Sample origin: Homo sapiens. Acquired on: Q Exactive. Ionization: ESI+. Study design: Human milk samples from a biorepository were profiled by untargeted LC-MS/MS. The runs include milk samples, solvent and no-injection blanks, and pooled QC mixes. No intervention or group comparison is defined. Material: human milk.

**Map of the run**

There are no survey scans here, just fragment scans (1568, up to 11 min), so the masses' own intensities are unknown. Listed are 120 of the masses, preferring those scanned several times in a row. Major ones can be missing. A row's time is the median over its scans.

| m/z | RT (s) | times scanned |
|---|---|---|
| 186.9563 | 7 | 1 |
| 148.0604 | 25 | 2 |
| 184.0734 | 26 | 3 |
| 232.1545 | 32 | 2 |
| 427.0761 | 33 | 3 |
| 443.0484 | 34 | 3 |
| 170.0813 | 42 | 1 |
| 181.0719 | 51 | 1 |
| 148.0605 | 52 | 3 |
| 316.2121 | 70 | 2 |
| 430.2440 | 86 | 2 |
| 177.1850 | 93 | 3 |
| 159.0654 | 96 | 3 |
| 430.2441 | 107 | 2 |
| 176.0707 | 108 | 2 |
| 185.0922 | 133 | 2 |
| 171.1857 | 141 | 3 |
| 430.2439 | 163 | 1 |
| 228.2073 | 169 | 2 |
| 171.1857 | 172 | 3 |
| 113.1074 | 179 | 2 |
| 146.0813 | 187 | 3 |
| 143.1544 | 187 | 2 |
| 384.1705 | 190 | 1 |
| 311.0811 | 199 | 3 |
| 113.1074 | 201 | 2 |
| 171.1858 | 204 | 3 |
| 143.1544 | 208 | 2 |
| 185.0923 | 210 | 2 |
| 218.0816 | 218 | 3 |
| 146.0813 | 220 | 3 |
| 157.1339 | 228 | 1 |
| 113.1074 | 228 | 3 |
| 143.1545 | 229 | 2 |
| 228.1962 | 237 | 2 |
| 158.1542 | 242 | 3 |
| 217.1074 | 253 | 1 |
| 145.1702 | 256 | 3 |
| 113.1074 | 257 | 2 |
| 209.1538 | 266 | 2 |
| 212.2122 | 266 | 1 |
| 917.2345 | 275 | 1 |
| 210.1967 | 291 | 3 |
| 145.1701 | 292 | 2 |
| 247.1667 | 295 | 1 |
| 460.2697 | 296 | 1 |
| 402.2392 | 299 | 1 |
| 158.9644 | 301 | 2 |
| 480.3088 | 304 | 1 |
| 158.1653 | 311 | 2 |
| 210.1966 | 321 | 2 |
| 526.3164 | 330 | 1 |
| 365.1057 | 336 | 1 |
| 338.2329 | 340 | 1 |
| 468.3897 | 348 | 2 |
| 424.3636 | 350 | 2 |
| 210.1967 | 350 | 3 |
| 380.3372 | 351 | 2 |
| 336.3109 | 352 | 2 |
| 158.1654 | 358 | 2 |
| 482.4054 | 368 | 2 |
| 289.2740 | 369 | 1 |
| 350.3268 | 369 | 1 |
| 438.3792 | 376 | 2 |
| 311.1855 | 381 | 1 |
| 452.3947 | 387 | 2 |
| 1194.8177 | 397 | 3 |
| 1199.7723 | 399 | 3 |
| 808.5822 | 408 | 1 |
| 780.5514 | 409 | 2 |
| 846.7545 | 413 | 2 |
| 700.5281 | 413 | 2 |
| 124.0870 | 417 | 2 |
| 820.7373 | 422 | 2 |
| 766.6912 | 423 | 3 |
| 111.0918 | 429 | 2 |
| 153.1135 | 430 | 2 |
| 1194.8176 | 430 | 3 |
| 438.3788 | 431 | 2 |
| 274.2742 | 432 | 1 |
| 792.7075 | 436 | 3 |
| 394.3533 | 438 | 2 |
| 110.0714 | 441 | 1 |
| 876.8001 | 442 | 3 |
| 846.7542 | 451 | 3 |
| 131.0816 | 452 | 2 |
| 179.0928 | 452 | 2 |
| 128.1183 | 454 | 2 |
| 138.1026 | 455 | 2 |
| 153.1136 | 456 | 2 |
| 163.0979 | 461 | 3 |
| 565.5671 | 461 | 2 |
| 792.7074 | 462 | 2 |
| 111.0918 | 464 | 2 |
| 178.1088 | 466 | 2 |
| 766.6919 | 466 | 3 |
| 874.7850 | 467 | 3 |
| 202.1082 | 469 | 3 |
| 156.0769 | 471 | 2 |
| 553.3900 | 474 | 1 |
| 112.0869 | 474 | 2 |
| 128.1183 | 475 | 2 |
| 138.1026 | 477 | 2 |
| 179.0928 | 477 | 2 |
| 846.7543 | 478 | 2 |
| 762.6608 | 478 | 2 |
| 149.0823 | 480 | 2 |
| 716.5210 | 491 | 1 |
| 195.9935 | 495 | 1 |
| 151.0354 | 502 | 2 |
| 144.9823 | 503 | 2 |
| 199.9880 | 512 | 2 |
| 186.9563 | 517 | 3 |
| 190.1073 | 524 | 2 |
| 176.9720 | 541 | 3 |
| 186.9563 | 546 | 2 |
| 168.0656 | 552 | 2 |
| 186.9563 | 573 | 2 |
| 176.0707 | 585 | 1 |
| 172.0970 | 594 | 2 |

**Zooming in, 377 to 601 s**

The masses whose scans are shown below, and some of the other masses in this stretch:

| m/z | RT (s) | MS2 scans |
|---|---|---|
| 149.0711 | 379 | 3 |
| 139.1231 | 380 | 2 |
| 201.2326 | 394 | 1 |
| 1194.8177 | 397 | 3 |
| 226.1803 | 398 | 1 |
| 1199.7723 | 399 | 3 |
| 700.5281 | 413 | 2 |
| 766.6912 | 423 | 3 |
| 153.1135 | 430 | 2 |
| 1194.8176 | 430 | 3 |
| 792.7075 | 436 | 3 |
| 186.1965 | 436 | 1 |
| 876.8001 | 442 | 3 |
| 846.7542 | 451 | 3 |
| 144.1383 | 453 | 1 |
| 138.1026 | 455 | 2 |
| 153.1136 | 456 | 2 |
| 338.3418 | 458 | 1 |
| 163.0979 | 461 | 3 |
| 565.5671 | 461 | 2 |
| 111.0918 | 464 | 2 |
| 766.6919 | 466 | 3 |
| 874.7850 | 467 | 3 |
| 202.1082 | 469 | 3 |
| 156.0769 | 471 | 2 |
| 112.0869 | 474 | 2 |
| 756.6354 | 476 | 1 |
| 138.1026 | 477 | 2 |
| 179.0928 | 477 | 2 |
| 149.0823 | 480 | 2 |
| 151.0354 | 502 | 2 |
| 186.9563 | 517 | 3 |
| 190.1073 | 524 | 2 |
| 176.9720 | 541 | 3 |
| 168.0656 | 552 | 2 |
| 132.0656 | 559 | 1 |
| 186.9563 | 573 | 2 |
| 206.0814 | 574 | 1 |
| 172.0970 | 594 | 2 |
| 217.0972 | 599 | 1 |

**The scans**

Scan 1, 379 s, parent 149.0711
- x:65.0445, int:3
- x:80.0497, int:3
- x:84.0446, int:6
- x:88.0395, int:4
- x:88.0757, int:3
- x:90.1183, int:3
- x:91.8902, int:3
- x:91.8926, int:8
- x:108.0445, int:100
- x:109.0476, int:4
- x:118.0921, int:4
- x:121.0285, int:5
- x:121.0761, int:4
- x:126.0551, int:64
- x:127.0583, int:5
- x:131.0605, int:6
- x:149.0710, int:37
The ion is C8H9N2O+.
Peaks: 84.0446 C4H6NO+ (C4H3N lost) | 108.0445 C6H6NO+ (C2H3N lost) | 131.0605 C8H7N2+ (H2O lost) | 149.0710 C8H9N2O+ (precursor)

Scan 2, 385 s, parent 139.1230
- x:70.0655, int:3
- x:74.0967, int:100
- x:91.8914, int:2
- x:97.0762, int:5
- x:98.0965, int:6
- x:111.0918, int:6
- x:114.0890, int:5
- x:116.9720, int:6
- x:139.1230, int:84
Tentative composition C8H15N2+.
Peaks: 74.0967 C4H12N+ (C4H3N lost) | 97.0762 C5H9N2+ (C3H6 lost) | 98.0965 C6H12N+ (C2H3N lost) | 111.0918 C6H11N2+ (C2H4 lost) | 139.1230 C8H15N2+ (precursor)

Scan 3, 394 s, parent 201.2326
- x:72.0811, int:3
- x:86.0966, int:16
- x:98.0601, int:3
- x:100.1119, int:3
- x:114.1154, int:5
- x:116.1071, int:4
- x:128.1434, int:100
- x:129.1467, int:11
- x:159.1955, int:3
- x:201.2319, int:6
Likely formula C12H28N2 ([M+H]+, ion C12H29N2+). Likely class: Organonitrogen compounds.
Peaks: 86.0966 C5H12N+ | 128.1434 C8H18N+ (C4H11N lost) | 201.2319 C12H29N2+ (precursor)
Chance of each structure for C12H28N2 [M+H]+: N,N,N',N'-tetraethylbutane-1,4-diamine, CCN(CC)CCCCN(CC)CC 0.24 | none of these 0.76

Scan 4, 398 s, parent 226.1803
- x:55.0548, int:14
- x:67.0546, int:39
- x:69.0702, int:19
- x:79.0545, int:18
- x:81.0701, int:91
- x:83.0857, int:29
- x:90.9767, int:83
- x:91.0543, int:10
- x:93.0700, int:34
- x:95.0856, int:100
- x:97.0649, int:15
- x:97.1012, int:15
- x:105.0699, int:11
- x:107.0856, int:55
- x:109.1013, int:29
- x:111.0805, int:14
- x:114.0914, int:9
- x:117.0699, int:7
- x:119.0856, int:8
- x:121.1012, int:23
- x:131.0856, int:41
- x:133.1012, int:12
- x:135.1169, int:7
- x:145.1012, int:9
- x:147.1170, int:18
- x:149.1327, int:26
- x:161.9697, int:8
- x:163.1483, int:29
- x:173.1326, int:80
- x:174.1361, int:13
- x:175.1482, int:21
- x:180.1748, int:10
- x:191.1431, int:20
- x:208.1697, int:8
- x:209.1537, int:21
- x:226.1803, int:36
The ion is C13H24NO2+.
Peaks: 55.0548 C4H7+ | 67.0546 C5H7+ | 69.0702 C5H9+ | 79.0545 C6H7+ | 81.0701 C6H9+ | 83.0857 C6H11+ | 91.0543 C7H7+ | 93.0700 C7H9+ | 95.0856 C7H11+ | 97.0649 C6H9O+ | 97.1012 C7H13+ | 105.0699 C8H9+ | 107.0856 C8H11+ | 109.1013 C8H13+ | 111.0805 C7H11O+ | 114.0914 C6H12NO+ | 117.0699 C9H9+ | 119.0856 C9H11+ | 121.1012 C9H13+ | 131.0856 C10H11+ | 133.1012 C10H13+ | 135.1169 C10H15+ (C3H9NO2 lost) | 145.1012 C11H13+ | 147.1170 C11H15+ | 149.1327 C11H17+ (C2H7NO2 lost) | 163.1483 C12H19+ (CH5NO2 lost) | 173.1326 C13H17+ (2 H2O + NH3 lost) | 180.1748 C12H22N+ (CH2O2 lost) | 191.1431 C13H19O+ (H2O + NH3 lost) | 208.1697 C13H22NO+ (H2O lost) | 209.1537 C13H21O2+ (NH3 lost) | 226.1803 C13H24NO2+ (precursor)

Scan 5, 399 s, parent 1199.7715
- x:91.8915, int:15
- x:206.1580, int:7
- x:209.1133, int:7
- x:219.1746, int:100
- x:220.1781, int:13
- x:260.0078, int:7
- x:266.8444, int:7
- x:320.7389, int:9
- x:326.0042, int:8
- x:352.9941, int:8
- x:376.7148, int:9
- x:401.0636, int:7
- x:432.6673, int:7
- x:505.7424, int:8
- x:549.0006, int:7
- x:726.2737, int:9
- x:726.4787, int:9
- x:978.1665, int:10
Likely Antioxidant 1010, CC(C)(C)c1cc(CCC(=O)OCC(COC(=O)CCc2cc(C(C)(C)C)c(O)c(C(C)(C)C)c2)(COC(=O)CCc2cc(C(C)(C)C)c(O)c(C(C)(C)C)c2)COC(=O)CCc2cc(C(C)(C)C)c(O)c(C(C)(C)C)c2)cc(C(C)(C)C)c1O (C73H108O12, [M+Na]+). This scan alone may not settle the call.
Peaks: 219.1746 C15H23O+ (*Cc1cc(C(C)(C)C)c(O)c(C(C)(C)C)c1) | 401.0636 C21H14NaO7+
Chance of each structure for C73H108O12 [M+Na]+: Antioxidant 1010, CC(C)(C)c1cc(CCC(=O)OCC(COC(=O)CCc2cc(C(C)(C)C)c(O)c(C(C)(C)C)c2)(COC(=O)CCc2cc(C(C)(C)C)c(O)c(C(C)(C)C)c2)COC(=O)CCc2cc(C(C)(C)C)c(O)c(C(C)(C)C)c2)cc(C(C)(C)C)c1O 0.76 | none of these 0.24

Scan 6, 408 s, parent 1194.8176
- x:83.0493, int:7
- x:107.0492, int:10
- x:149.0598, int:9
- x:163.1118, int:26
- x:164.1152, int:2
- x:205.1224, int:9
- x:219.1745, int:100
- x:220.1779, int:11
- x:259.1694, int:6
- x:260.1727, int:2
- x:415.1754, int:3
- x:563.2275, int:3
Comes out with scan 5, and the two masses fit one molecule, C73H108O12, as [M+Na]+ there and [M+NH4]+ here. Likely Antioxidant 1010, CC(C)(C)c1cc(CCC(=O)OCC(COC(=O)CCc2cc(C(C)(C)C)c(O)c(C(C)(C)C)c2)(COC(=O)CCc2cc(C(C)(C)C)c(O)c(C(C)(C)C)c2)COC(=O)CCc2cc(C(C)(C)C)c(O)c(C(C)(C)C)c2)cc(C(C)(C)C)c1O (C73H108O12, [M+NH4]+).
Peaks: 83.0493 C5H7O+ | 107.0492 C7H7O+ hydroxybenzyl | 149.0598 C9H9O2+ | 163.1118 C11H15O+ | 205.1224 C13H17O2+ | 219.1745 C15H23O+ (*Cc1cc(C(C)(C)C)c(O)c(C(C)(C)C)c1) | 259.1694 C17H23O2+
Chance of each structure for C73H108O12 [M+NH4]+: Antioxidant 1010, CC(C)(C)c1cc(CCC(=O)OCC(COC(=O)CCc2cc(C(C)(C)C)c(O)c(C(C)(C)C)c2)(COC(=O)CCc2cc(C(C)(C)C)c(O)c(C(C)(C)C)c2)COC(=O)CCc2cc(C(C)(C)C)c(O)c(C(C)(C)C)c2)cc(C(C)(C)C)c1O 0.73 | none of these 0.27

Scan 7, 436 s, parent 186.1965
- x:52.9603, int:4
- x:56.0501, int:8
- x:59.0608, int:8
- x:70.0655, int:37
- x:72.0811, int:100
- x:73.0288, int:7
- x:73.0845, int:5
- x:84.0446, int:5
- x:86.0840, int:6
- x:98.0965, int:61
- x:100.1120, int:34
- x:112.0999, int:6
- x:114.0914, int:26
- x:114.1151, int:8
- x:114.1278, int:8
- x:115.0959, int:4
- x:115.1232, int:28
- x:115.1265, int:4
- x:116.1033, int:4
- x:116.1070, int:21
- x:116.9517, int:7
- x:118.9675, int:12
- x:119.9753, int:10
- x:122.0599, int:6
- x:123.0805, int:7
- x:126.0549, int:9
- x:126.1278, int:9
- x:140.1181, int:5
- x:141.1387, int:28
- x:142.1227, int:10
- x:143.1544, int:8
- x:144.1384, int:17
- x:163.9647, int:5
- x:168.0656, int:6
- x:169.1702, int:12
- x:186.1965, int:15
Likely formula C10H23N3 ([M+H]+, ion C10H24N3+).
Peaks: 56.0501 C3H6N+ | 59.0608 C2H7N2+ | 70.0655 C4H8N+ | 72.0811 C4H10N+ | 98.0965 C6H12N+ (C4H12N2 lost) | 100.1120 C6H14N+ (C4H10N2 lost) | 114.1278 C7H16N+ (C3H8N2 lost) | 115.1232 C6H15N2+ (C4H9N lost) | 126.1278 C8H16N+ (C2H8N2 lost) | 141.1387 C8H17N2+ (C2H7N lost) | 143.1544 C8H19N2+ (C2H5N lost) | 169.1702 C10H21N2+ (NH3 lost) | 186.1965 C10H24N3+ (precursor)

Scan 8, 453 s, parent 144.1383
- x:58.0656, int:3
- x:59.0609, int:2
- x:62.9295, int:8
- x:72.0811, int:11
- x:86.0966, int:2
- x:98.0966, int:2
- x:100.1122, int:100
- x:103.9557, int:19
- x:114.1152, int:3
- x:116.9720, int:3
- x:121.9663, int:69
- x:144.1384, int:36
Likely formula C8H17NO ([M+H]+, ion C8H18NO+).
Peaks: 72.0811 C4H10N+ (C4H8O lost) | 100.1122 C6H14N+ (C2H4O lost) | 144.1384 C8H18NO+ (precursor)

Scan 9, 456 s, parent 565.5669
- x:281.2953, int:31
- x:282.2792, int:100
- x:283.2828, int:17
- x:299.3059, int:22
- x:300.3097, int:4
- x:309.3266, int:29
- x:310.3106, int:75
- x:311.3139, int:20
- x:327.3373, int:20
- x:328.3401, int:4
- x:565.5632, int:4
[M+H]+ of C36H72N2O2; probably N-[2-(hexadecanoylamino)ethyl]octadecanamide, CCCCCCCCCCCCCCCCCC(=O)NCCNC(=O)CCCCCCCCCCCCCCC or a near isomer.
Peaks: 281.2953 C18H37N2+ | 282.2792 C18H36NO+ | 299.3059 C18H39N2O+ | 309.3266 C20H41N2+ | 310.3106 C20H40NO+ | 327.3373 C20H43N2O+ | 565.5632 C36H73N2O2+ (precursor)

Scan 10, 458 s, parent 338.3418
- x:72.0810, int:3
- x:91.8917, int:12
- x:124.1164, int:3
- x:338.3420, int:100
The ion is C22H44NO+. This scan alone may not settle the call.

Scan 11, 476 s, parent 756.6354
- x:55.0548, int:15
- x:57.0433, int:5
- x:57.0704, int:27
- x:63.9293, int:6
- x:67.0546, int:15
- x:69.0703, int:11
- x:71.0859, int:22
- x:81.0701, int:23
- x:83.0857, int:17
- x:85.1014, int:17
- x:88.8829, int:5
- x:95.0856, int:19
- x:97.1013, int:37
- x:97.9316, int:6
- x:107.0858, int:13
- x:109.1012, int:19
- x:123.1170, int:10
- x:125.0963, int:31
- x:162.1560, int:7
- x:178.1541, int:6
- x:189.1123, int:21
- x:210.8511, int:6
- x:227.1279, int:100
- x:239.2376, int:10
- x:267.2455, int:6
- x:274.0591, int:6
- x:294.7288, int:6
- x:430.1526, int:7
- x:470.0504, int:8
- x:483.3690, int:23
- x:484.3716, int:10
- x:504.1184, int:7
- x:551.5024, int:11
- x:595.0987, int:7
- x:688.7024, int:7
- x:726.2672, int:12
Likely formula C44H82O8 ([M+NH4]+, ion C44H86NO8+). Likely class: Glycerolipids.
Peaks: 55.0548 C4H7+ | 57.0704 C4H9+ | 67.0546 C5H7+ | 69.0703 C5H9+ | 71.0859 C5H11+ | 81.0701 C6H9+ | 83.0857 C6H11+ | 85.1014 C6H13+ | 95.0856 C7H11+ | 97.1013 C7H13+ | 107.0858 C8H11+ | 109.1012 C8H13+ | 123.1170 C9H15+ | 125.0963 C8H13O+ | 189.1123 C9H17O4+ | 227.1279 C12H19O4+ | 239.2376 C16H31O+ | 483.3690 C28H51O6+ | 551.5024 C35H67O4+
Chance of each structure for C44H82O8 [M+NH4]+: CCCCCCCCCCCCCCCC(=O)OCC(COC(=O)CCCCCCCCCCCCCCC)OC(=O)CC(C)CCC(C)C(=O)O 0.05 | none of these 0.95

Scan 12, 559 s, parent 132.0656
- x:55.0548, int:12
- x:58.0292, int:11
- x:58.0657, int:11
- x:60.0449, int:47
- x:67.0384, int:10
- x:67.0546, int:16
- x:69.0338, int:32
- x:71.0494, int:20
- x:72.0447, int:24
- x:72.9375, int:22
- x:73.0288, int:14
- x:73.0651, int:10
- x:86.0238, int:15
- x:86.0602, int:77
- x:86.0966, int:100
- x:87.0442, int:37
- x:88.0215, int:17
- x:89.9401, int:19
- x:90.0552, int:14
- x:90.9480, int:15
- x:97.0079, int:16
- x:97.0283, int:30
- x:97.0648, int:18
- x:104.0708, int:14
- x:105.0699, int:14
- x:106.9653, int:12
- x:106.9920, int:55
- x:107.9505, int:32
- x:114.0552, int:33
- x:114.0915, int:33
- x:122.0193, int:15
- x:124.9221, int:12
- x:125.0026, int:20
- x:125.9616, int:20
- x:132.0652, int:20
Likely formula C5H9NO3 ([M+H]+, ion C5H10NO3+).

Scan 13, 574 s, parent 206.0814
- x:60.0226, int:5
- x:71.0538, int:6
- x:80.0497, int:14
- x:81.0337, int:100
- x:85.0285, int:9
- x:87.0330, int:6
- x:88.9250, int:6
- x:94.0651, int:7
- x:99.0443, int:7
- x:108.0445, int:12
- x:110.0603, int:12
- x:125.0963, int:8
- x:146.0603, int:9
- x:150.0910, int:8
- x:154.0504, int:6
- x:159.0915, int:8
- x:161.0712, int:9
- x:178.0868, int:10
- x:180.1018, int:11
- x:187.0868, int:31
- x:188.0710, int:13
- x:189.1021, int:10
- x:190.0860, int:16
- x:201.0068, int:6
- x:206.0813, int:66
Likely formula C11H11NO3 ([M+H]+, ion C11H12NO3+).
Peaks: 80.0497 C5H6N+ | 81.0337 C5H5O+ | 85.0285 C4H5O2+ | 94.0651 C6H8N+ | 99.0443 C5H7O2+ | 108.0445 C6H6NO+ (C5H6O2 lost) | 110.0603 C6H8NO+ (C5H4O2 lost) | 146.0603 C9H8NO+ (C2H4O2 lost) | 150.0910 C9H12NO+ (C2O2 lost) | 154.0504 C7H8NO3+ (C4H4 lost) | 178.0868 C10H12NO2+ (CO lost) | 188.0710 C11H10NO2+ (H2O lost) | 206.0813 C11H12NO3+ (precursor)

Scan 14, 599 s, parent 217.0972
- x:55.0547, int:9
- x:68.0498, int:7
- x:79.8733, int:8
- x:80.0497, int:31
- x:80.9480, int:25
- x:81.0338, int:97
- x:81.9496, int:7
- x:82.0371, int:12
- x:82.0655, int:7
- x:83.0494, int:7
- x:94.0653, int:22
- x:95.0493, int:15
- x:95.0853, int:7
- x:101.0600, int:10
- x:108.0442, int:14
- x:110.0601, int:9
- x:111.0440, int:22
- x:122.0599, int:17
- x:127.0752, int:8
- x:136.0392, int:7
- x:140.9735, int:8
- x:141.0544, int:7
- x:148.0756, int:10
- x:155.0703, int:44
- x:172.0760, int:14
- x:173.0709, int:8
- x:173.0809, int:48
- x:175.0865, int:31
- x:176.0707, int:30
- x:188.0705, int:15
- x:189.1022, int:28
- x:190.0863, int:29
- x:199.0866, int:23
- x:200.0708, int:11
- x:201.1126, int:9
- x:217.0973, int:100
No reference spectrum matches. Formula: undetermined. Neutral losses: H2O to 199.0866, HCN to 190.0863, CO to 189.1022, C2H2O to 175.0865. Small ions: 127.0752 C7H11O2+, 122.0599 C7H8NO+, 111.0440 C6H7O2+, 110.0601 C6H8NO+, 108.0442 C6H6NO+, 95.0853 C7H11+, 95.0493 C6H7O+, 94.0653 C6H8N+, 83.0494 C5H7O+, 82.0655 C5H8N+, 81.0338 C5H5O+, 80.0497 C5H6N+, 68.0498 C4H6N+, 55.0547 C4H7+.

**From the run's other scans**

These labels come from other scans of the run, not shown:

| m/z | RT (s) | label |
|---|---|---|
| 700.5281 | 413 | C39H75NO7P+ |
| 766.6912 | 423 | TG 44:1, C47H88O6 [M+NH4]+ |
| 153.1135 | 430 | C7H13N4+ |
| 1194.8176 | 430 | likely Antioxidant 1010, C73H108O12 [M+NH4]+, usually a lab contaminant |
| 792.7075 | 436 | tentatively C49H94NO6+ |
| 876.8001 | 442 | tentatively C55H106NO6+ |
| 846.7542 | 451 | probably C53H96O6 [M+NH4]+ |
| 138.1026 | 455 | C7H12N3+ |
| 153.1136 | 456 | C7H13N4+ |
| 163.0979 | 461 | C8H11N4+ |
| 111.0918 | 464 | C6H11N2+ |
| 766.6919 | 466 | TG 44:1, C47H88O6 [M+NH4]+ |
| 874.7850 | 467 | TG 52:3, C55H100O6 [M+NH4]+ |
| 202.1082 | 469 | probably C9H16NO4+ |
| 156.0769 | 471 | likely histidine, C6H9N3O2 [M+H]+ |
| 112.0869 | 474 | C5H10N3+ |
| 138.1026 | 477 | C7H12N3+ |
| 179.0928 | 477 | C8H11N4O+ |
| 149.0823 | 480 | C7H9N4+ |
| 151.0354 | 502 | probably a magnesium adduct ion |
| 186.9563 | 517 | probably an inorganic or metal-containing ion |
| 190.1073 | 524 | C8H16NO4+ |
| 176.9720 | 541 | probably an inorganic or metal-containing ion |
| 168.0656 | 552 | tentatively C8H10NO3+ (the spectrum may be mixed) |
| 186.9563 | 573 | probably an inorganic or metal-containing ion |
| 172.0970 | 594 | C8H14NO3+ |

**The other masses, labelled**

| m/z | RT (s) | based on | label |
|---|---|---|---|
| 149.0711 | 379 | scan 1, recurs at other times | C8H9N2O+ (perhaps background, or a peak's tail) |
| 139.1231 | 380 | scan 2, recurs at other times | tentatively C8H15N2+ (perhaps background, or a peak's tail) |
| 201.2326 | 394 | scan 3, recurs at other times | probably C12H28N2 [M+H]+ (perhaps background, or a peak's tail) |
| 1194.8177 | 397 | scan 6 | likely Antioxidant 1010, C73H108O12 [M+NH4]+, usually a lab contaminant |
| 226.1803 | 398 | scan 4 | C13H24NO2+ |
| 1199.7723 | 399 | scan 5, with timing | probably [M+Na]+ of the molecule that gives 1194.8177 (likely Antioxidant 1010), usually a lab contaminant |
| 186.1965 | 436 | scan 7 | probably C10H23N3 [M+H]+ |
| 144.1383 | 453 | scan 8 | probably C8H17NO [M+H]+ |
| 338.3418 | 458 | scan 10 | probably C22H44NO+ |
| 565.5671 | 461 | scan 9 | likely N-[2-(hexadecanoylamino)ethyl]octadecanamide or an isomer, C36H72N2O2 [M+H]+, usually a lab contaminant |
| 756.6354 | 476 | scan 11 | probably C44H82O8 [M+NH4]+ |
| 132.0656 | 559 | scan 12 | probably C5H9NO3 [M+H]+ |
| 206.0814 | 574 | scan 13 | probably C11H11NO3 [M+H]+ |
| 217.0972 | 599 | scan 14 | unlabelled |

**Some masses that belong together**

- At 397 s, 2 masses probably come from one molecule, likely Antioxidant 1010 (C73H108O12), usually a lab contaminant: 1194.8177 [M+NH4]+ and 1199.7723 [M+Na]+.